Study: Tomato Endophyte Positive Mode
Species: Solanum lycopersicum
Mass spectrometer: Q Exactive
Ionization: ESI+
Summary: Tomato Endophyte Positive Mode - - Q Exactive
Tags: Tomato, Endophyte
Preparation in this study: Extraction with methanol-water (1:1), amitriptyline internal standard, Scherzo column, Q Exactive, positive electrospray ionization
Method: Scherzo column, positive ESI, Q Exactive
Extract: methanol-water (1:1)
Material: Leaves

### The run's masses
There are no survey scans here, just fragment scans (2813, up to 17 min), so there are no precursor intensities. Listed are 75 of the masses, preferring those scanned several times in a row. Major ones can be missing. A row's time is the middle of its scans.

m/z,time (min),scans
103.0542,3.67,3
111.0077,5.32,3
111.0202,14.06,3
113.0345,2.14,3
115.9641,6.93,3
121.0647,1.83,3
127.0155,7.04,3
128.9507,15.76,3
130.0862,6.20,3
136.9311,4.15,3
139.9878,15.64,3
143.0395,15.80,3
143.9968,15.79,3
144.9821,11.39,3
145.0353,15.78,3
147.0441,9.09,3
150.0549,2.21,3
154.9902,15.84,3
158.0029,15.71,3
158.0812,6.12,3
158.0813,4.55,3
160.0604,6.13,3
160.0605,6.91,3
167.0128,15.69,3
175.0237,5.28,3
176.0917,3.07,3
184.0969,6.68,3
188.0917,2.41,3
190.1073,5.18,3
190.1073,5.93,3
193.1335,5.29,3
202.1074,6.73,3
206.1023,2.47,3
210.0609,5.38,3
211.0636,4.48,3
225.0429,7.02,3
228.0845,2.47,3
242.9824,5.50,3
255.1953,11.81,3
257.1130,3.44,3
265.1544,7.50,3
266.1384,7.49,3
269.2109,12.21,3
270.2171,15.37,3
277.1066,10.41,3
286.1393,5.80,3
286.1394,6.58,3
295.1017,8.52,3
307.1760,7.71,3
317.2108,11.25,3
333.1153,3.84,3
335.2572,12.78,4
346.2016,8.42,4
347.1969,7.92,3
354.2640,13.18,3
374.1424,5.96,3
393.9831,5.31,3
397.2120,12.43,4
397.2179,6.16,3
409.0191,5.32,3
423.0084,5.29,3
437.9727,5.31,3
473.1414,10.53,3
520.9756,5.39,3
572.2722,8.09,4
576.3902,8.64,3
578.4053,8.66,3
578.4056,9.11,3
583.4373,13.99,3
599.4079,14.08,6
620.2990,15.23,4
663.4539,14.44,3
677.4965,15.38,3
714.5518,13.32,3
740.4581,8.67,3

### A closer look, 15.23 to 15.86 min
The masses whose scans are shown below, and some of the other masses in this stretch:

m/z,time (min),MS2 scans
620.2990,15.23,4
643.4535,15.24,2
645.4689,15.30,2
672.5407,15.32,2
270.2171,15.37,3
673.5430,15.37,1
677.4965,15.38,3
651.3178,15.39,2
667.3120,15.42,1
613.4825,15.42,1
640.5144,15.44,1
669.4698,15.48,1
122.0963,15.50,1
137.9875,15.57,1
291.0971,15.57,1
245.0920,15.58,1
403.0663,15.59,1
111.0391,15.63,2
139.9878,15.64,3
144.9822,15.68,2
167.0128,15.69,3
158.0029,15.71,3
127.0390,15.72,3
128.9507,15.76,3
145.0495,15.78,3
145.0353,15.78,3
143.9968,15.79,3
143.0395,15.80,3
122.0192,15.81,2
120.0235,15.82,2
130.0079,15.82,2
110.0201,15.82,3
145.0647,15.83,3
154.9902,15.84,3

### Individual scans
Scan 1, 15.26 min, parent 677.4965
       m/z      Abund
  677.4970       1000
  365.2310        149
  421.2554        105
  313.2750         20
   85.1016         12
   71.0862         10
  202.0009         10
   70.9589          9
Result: Tentative composition C38H70NaO8+.
Peaks: m/z 677.4970 C38H70NaO8+ (precursor) | m/z 421.2554 C22H38NaO6+ | m/z 313.2750 C19H37O3+ | m/z 85.1016 C6H13+ | m/z 71.0862 C5H11+

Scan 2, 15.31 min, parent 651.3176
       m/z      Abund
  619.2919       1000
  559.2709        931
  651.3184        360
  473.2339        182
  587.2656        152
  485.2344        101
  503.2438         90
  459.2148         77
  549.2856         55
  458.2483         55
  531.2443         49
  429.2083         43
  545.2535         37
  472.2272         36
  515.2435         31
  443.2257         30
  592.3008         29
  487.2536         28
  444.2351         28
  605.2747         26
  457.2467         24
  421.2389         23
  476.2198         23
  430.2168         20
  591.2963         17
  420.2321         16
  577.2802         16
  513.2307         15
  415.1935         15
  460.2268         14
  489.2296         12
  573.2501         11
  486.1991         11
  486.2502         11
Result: Ion C38H43N4O6+, likely [M+H]+ of C38H42N4O6; structure open. Likely class: Tetrapyrroles and derivatives.
Peaks: m/z 651.3184 C38H43N4O6+ (precursor) | m/z 619.2919 C37H39N4O5+ (CH4O lost) | m/z 587.2656 C36H35N4O4+ | m/z 559.2709 C35H35N4O3+ (C3H8O3 lost) | m/z 549.2856 C34H37N4O3+ | m/z 458.2483 C33H32NO+ | m/z 429.2083 C29H25N4+

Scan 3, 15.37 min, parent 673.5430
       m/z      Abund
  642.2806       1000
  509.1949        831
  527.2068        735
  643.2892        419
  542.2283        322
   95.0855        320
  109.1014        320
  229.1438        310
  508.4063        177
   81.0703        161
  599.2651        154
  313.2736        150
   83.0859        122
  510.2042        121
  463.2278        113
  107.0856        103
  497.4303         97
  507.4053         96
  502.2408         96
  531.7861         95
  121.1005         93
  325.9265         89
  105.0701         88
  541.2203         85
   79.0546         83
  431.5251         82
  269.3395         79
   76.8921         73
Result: Tentative composition C38H74NO8+. The selected precursor is its M+1 isotope peak.

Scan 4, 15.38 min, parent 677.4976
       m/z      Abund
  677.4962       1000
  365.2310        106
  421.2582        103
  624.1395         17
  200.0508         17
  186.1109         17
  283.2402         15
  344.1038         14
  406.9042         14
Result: Tentative composition C38H70NaO8+.

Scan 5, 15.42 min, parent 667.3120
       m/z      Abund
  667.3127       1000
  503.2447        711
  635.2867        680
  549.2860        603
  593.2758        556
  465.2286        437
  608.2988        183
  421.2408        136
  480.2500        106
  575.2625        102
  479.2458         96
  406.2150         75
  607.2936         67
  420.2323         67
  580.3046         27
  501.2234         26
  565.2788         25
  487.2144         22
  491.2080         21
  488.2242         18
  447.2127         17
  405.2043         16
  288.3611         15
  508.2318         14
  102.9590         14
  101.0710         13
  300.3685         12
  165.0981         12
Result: Ion C38H43N4O7+, likely [M+H]+ of C38H42N4O7; structure open.
Peaks: m/z 667.3127 C38H43N4O7+ (precursor) | m/z 635.2867 C37H39N4O6+ (CH4O lost) | m/z 593.2758 C35H37N4O5+ (C3H6O2 lost) | m/z 575.2625 C32H37N3O7+• | m/z 480.2500 C27H34N3O5+ | m/z 421.2408 C30H31NO+• | m/z 420.2323 C30H30NO+
Structure candidates for C38H42N4O7 [M+H]+, most likely first: 0.27 COC(=O)CCC1=C(C)c2cc3[nH]c(cc4nc(cc5[nH]c(cc1n2)c(C)c5CCC(=O)OC)C(CCC(=O)OC)=C4C)c(C)c3C(C)=O | 0.13 C=Cc1c2[nH]c(c1C)C=C1N=C(C(=C(O)C(=O)OC)C3=NC(=CC4=NC(=C2)C(C)=C4CC)C(C)=C3C(=O)OC)C(CCC(=O)OCC)C1C | 0.07 CCC1=C(C)C2=NC1=CC1=C(C)C3=C(O)C(C)(C(=O)OC)C(=C4NC(=CC5=NC(=C2)C(CC(=O)OC)=C5C)C(C)C4CCC(=O)OC)C3=N1 | 0.04 C=Cc1c(C)c2cc3nc(c4c5nc(cc6[nH]c(cc1[nH]2)c(C)c6CC)C(C)=C5C(=O)OC4(O)C(=O)OCC)C(CCC(=O)OCC)C3C | 0.04 COC(=O)CCC1=C(C)C2=NC1=Cc1[nH]c(c(=C(C)O)c1C)=CC1=NC(=CC3=NC(=C2)C(C)=C3CCC(=O)OC)C(CCC(=O)OC)=C1C | 0.45 something else

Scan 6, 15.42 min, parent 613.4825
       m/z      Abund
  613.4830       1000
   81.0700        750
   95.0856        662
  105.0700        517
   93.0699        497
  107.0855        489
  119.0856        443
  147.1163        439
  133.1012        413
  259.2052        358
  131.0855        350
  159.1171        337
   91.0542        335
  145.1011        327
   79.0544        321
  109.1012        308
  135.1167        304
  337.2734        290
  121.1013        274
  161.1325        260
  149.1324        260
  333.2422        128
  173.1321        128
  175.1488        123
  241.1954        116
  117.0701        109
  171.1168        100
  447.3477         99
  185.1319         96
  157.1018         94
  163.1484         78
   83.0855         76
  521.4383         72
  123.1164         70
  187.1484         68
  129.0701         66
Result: Ion C39H65O5+, likely [M+H]+ of C39H64O5; structure open.
Peaks: m/z 613.4830 C39H65O5+ (precursor) | m/z 447.3477 C28H47O4+ | m/z 337.2734 C21H37O3+ | m/z 333.2422 C21H33O3+ | m/z 259.2052 C18H27O+ | m/z 241.1954 C18H25+ | m/z 187.1484 C14H19+ | m/z 185.1319 C14H17+ | m/z 175.1488 C13H19+ | m/z 173.1321 C13H17+ | m/z 171.1168 C13H15+ | m/z 163.1484 C12H19+ | m/z 161.1325 C12H17+ | m/z 159.1171 C12H15+ | m/z 157.1018 C12H13+ | m/z 149.1324 C11H17+ | m/z 147.1163 C11H15+ | m/z 145.1011 C11H13+ | m/z 135.1167 C10H15+ | m/z 133.1012 C10H13+ | m/z 131.0855 C10H11+ | m/z 129.0701 C10H9+ | m/z 123.1164 C9H15+ | m/z 121.1013 C9H13+ | m/z 119.0856 C9H11+ | m/z 117.0701 C9H9+ | m/z 109.1012 C8H13+ | m/z 107.0855 C8H11+ | m/z 105.0700 C8H9+ | m/z 95.0856 C7H11+ | m/z 93.0699 C7H9+ | m/z 91.0542 C7H7+ | m/z 83.0855 C6H11+ | m/z 81.0700 C6H9+ | m/z 79.0544 C6H7+

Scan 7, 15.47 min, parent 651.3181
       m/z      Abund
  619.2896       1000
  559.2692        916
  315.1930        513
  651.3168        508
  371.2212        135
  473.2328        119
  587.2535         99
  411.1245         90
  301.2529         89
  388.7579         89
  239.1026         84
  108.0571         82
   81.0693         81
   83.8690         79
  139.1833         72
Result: Tentative composition C38H43N4O6+. Likely class: Tetrapyrroles and derivatives.
Peaks: m/z 651.3168 C38H43N4O6+ (precursor) | m/z 619.2896 C37H39N4O5+ (CH4O lost) | m/z 587.2535 C37H35N2O5+ | m/z 559.2692 C35H35N4O3+ (C3H8O3 lost) | m/z 411.1245 C26H19O5+ | m/z 371.2212 C23H31O4+ | m/z 315.1930 C15H27N2O5+ | m/z 301.2529 C21H33O+ | m/z 239.1026 C11H15N2O4+ | m/z 81.0693 C6H9+
Structure candidates for C38H42N4O6 [M+H]+, most likely first: 0.13 COC(=O)CCc1c(C)c2cc3nc(cc4nc(cc5[nH]c(cc1[nH]2)c(CCC(=O)OC)c5C)C(CC1CO1)=C4C)C(CC1CO1)=C3C | 0.09 COC(=O)CCC1=C(C)c2cc3[nH]c(cc4[nH]c(cc5nc(cc1n2)C(CCC(=O)OC)=C5C)c(C(C)C=O)c4C)c(C(C)C=O)c3C | 0.07 COC(=O)CCC1=C(C)c2cc3[nH]c(cc4nc(cc5[nH]c(cc1n2)c(CCC(=O)OC)c5C)C(CC1CO1)=C4C)c(CC1CO1)c3C | 0.07 CCc1c(C)c2cc3[nH]c(cc4nc(c5c6nc(cc1[nH]2)C(C)=C6C1(C5)OCCO1)C(CCC(=O)OC)C4C)c(C)c3C=CC(=O)OC | 0.06 COC(=O)CCc1c(C)c2cc3nc(cc4nc(cc5[nH]c(cc1[nH]2)c(CCC(=O)OC)c5C)C(CC(C)=O)=C4C)C(CC1CO1)=C3C | 0.58 something else

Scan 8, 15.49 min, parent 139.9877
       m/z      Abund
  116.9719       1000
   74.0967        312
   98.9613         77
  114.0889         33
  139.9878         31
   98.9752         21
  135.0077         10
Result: Reads as inorganic or metal-containing ion. A better scan would help confirm this.

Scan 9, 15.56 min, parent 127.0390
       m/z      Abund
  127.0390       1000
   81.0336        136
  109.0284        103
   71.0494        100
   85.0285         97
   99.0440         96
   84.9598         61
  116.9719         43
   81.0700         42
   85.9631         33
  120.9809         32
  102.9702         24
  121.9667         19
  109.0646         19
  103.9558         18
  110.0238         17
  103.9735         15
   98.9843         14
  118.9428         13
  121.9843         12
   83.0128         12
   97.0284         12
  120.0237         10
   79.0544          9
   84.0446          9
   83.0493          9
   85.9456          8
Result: The ion is C6H7O3+. A better scan would help confirm this.
Peaks: m/z 127.0390 C6H7O3+ (precursor) | m/z 109.0284 C6H5O2+ (H2O lost) | m/z 99.0440 C5H7O2+ (CO lost) | m/z 97.0284 C5H5O2+ (CH2O lost) | m/z 85.0285 C4H5O2+ (C2H2O lost) | m/z 83.0493 C5H7O+ (CO2 lost) | m/z 83.0128 C4H3O2+ (C2H4O lost) | m/z 81.0336 C5H5O+ (CH2O2 lost) | m/z 71.0494 C4H7O+ (C2O2 lost)

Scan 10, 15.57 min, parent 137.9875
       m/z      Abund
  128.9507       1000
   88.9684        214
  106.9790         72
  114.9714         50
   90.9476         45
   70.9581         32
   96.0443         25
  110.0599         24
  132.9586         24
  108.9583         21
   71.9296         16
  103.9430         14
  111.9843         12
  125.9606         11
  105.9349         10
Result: Reads as inorganic or metal-containing ion.

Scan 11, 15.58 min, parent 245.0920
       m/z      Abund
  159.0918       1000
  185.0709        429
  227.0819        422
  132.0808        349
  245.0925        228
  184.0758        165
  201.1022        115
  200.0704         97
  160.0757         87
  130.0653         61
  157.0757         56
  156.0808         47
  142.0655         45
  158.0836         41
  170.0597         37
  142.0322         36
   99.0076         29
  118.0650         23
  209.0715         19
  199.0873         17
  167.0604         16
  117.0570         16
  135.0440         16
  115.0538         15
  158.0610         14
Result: The ion is C13H13N2O3+.
Peaks: m/z 245.0925 C13H13N2O3+ (precursor) | m/z 227.0819 C13H11N2O2+ (H2O lost) | m/z 201.1022 C12H13N2O+ (CO2 lost) | m/z 200.0704 C12H10NO2+ (CH3NO lost) | m/z 185.0709 C11H9N2O+ (C2H4O2 lost) | m/z 184.0758 C12H10NO+ (CH3NO2 lost) | m/z 160.0757 C10H10NO+ (C3H3NO2 lost) | m/z 159.0918 C10H11N2+ (C3H2O3 lost) | m/z 157.0757 C10H9N2+ (C3H4O3 lost) | m/z 156.0808 C11H10N+ (C2H3NO3 lost) | m/z 142.0655 C10H8N+ | m/z 132.0808 C9H10N+ | m/z 130.0653 C9H8N+

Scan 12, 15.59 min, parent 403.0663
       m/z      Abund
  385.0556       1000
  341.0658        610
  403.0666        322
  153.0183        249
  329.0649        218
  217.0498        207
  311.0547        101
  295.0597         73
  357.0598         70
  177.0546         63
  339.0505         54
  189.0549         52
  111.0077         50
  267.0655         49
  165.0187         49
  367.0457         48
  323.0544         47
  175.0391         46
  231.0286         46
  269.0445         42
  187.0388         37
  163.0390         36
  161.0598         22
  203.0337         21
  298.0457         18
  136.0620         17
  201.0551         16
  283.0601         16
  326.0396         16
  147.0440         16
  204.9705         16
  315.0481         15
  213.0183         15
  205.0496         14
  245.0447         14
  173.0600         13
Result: The ion is C19H15O10+.
Peaks: m/z 403.0666 C19H15O10+ (precursor) | m/z 385.0556 C19H13O9+ (H2O lost) | m/z 367.0457 C19H11O8+ (2 H2O lost) | m/z 357.0598 C18H13O8+ (CH2O2 lost) | m/z 341.0658 C18H13O7+ (CH2O3 lost) | m/z 339.0505 C18H11O7+ (CH2O2 + H2O lost) | m/z 329.0649 C17H13O7+ (C2H2O3 lost) | m/z 323.0544 C18H11O6+ (CH4O4 lost) | m/z 311.0547 C17H11O6+ (C2H4O4 lost) | m/z 295.0597 C17H11O5+ | m/z 269.0445 C15H9O5+ | m/z 267.0655 C16H11O4+ | m/z 231.0286 C12H7O5+ | m/z 217.0498 C12H9O4+ | m/z 189.0549 C11H9O3+ | m/z 177.0546 C10H9O3+ | m/z 175.0391 C10H7O3+ | m/z 165.0187 C8H5O4+ | m/z 153.0183 C7H5O4+ | m/z 111.0077 C5H3O3+

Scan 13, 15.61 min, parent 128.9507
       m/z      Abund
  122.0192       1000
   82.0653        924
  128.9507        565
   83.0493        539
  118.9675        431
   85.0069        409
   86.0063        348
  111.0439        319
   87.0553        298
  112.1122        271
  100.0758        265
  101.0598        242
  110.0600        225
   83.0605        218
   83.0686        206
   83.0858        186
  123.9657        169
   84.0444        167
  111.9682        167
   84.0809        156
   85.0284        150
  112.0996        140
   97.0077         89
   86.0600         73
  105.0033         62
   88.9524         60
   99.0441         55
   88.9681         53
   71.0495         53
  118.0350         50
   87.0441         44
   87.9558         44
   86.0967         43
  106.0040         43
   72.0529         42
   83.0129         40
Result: Not annotated.

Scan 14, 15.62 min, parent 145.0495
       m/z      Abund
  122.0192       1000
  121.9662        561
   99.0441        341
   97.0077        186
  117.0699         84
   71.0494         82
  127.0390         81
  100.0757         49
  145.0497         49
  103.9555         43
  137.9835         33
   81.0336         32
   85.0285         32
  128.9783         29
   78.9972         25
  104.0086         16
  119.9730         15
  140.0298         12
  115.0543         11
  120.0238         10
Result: The ion is C6H9O4+. Some main peaks are unassigned, so the spectrum may be mixed.

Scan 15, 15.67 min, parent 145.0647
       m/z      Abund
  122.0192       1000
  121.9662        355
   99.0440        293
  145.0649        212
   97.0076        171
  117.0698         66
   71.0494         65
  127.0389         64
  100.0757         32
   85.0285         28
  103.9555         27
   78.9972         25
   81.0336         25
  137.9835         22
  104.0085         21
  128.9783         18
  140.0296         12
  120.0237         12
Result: Tentative composition C10H9O+. Another ion of the same compound would help confirm this. Some main peaks are unassigned, so the spectrum may be mixed.

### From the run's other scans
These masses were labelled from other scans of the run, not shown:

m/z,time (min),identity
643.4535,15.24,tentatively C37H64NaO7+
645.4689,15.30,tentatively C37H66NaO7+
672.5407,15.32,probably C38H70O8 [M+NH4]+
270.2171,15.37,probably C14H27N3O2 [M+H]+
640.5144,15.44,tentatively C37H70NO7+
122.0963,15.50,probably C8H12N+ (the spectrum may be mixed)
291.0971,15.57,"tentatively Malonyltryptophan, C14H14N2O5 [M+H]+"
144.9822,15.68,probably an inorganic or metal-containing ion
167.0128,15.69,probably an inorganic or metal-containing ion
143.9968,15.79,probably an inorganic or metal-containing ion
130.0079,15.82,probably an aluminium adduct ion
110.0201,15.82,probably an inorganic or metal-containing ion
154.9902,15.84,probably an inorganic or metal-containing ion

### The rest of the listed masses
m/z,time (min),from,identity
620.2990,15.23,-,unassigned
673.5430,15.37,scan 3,perhaps an isotope peak of C38H74NO8+
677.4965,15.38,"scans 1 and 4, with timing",probably [M+Na]+ of the molecule that gives 672.5407 (C38H70O8)
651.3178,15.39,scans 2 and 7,probably C38H42N4O6 [M+H]+
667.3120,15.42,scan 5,probably C38H42N4O7 [M+H]+
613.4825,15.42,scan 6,probably C39H64O5 [M+H]+
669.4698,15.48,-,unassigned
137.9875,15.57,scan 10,probably an inorganic or metal-containing ion
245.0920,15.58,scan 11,C13H13N2O3+
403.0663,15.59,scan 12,C19H15O10+
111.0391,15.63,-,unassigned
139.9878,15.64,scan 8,probably an inorganic or metal-containing ion
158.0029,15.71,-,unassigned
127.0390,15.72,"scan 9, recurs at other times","probably C6H7O3+ (perhaps background, or a peak's tail)"
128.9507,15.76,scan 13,unassigned
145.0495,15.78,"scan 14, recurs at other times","probably C6H9O4+ (the spectrum may be mixed) (perhaps background, or a peak's tail)"
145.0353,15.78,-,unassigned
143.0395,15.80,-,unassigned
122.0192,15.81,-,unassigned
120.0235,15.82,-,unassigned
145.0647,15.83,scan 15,tentatively C10H9O+ (the spectrum may be mixed)

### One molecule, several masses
- At 15.32 min, 2 masses probably come from one molecule, C38H70O8: 672.5407 [M+NH4]+ and 677.4965 [M+Na]+.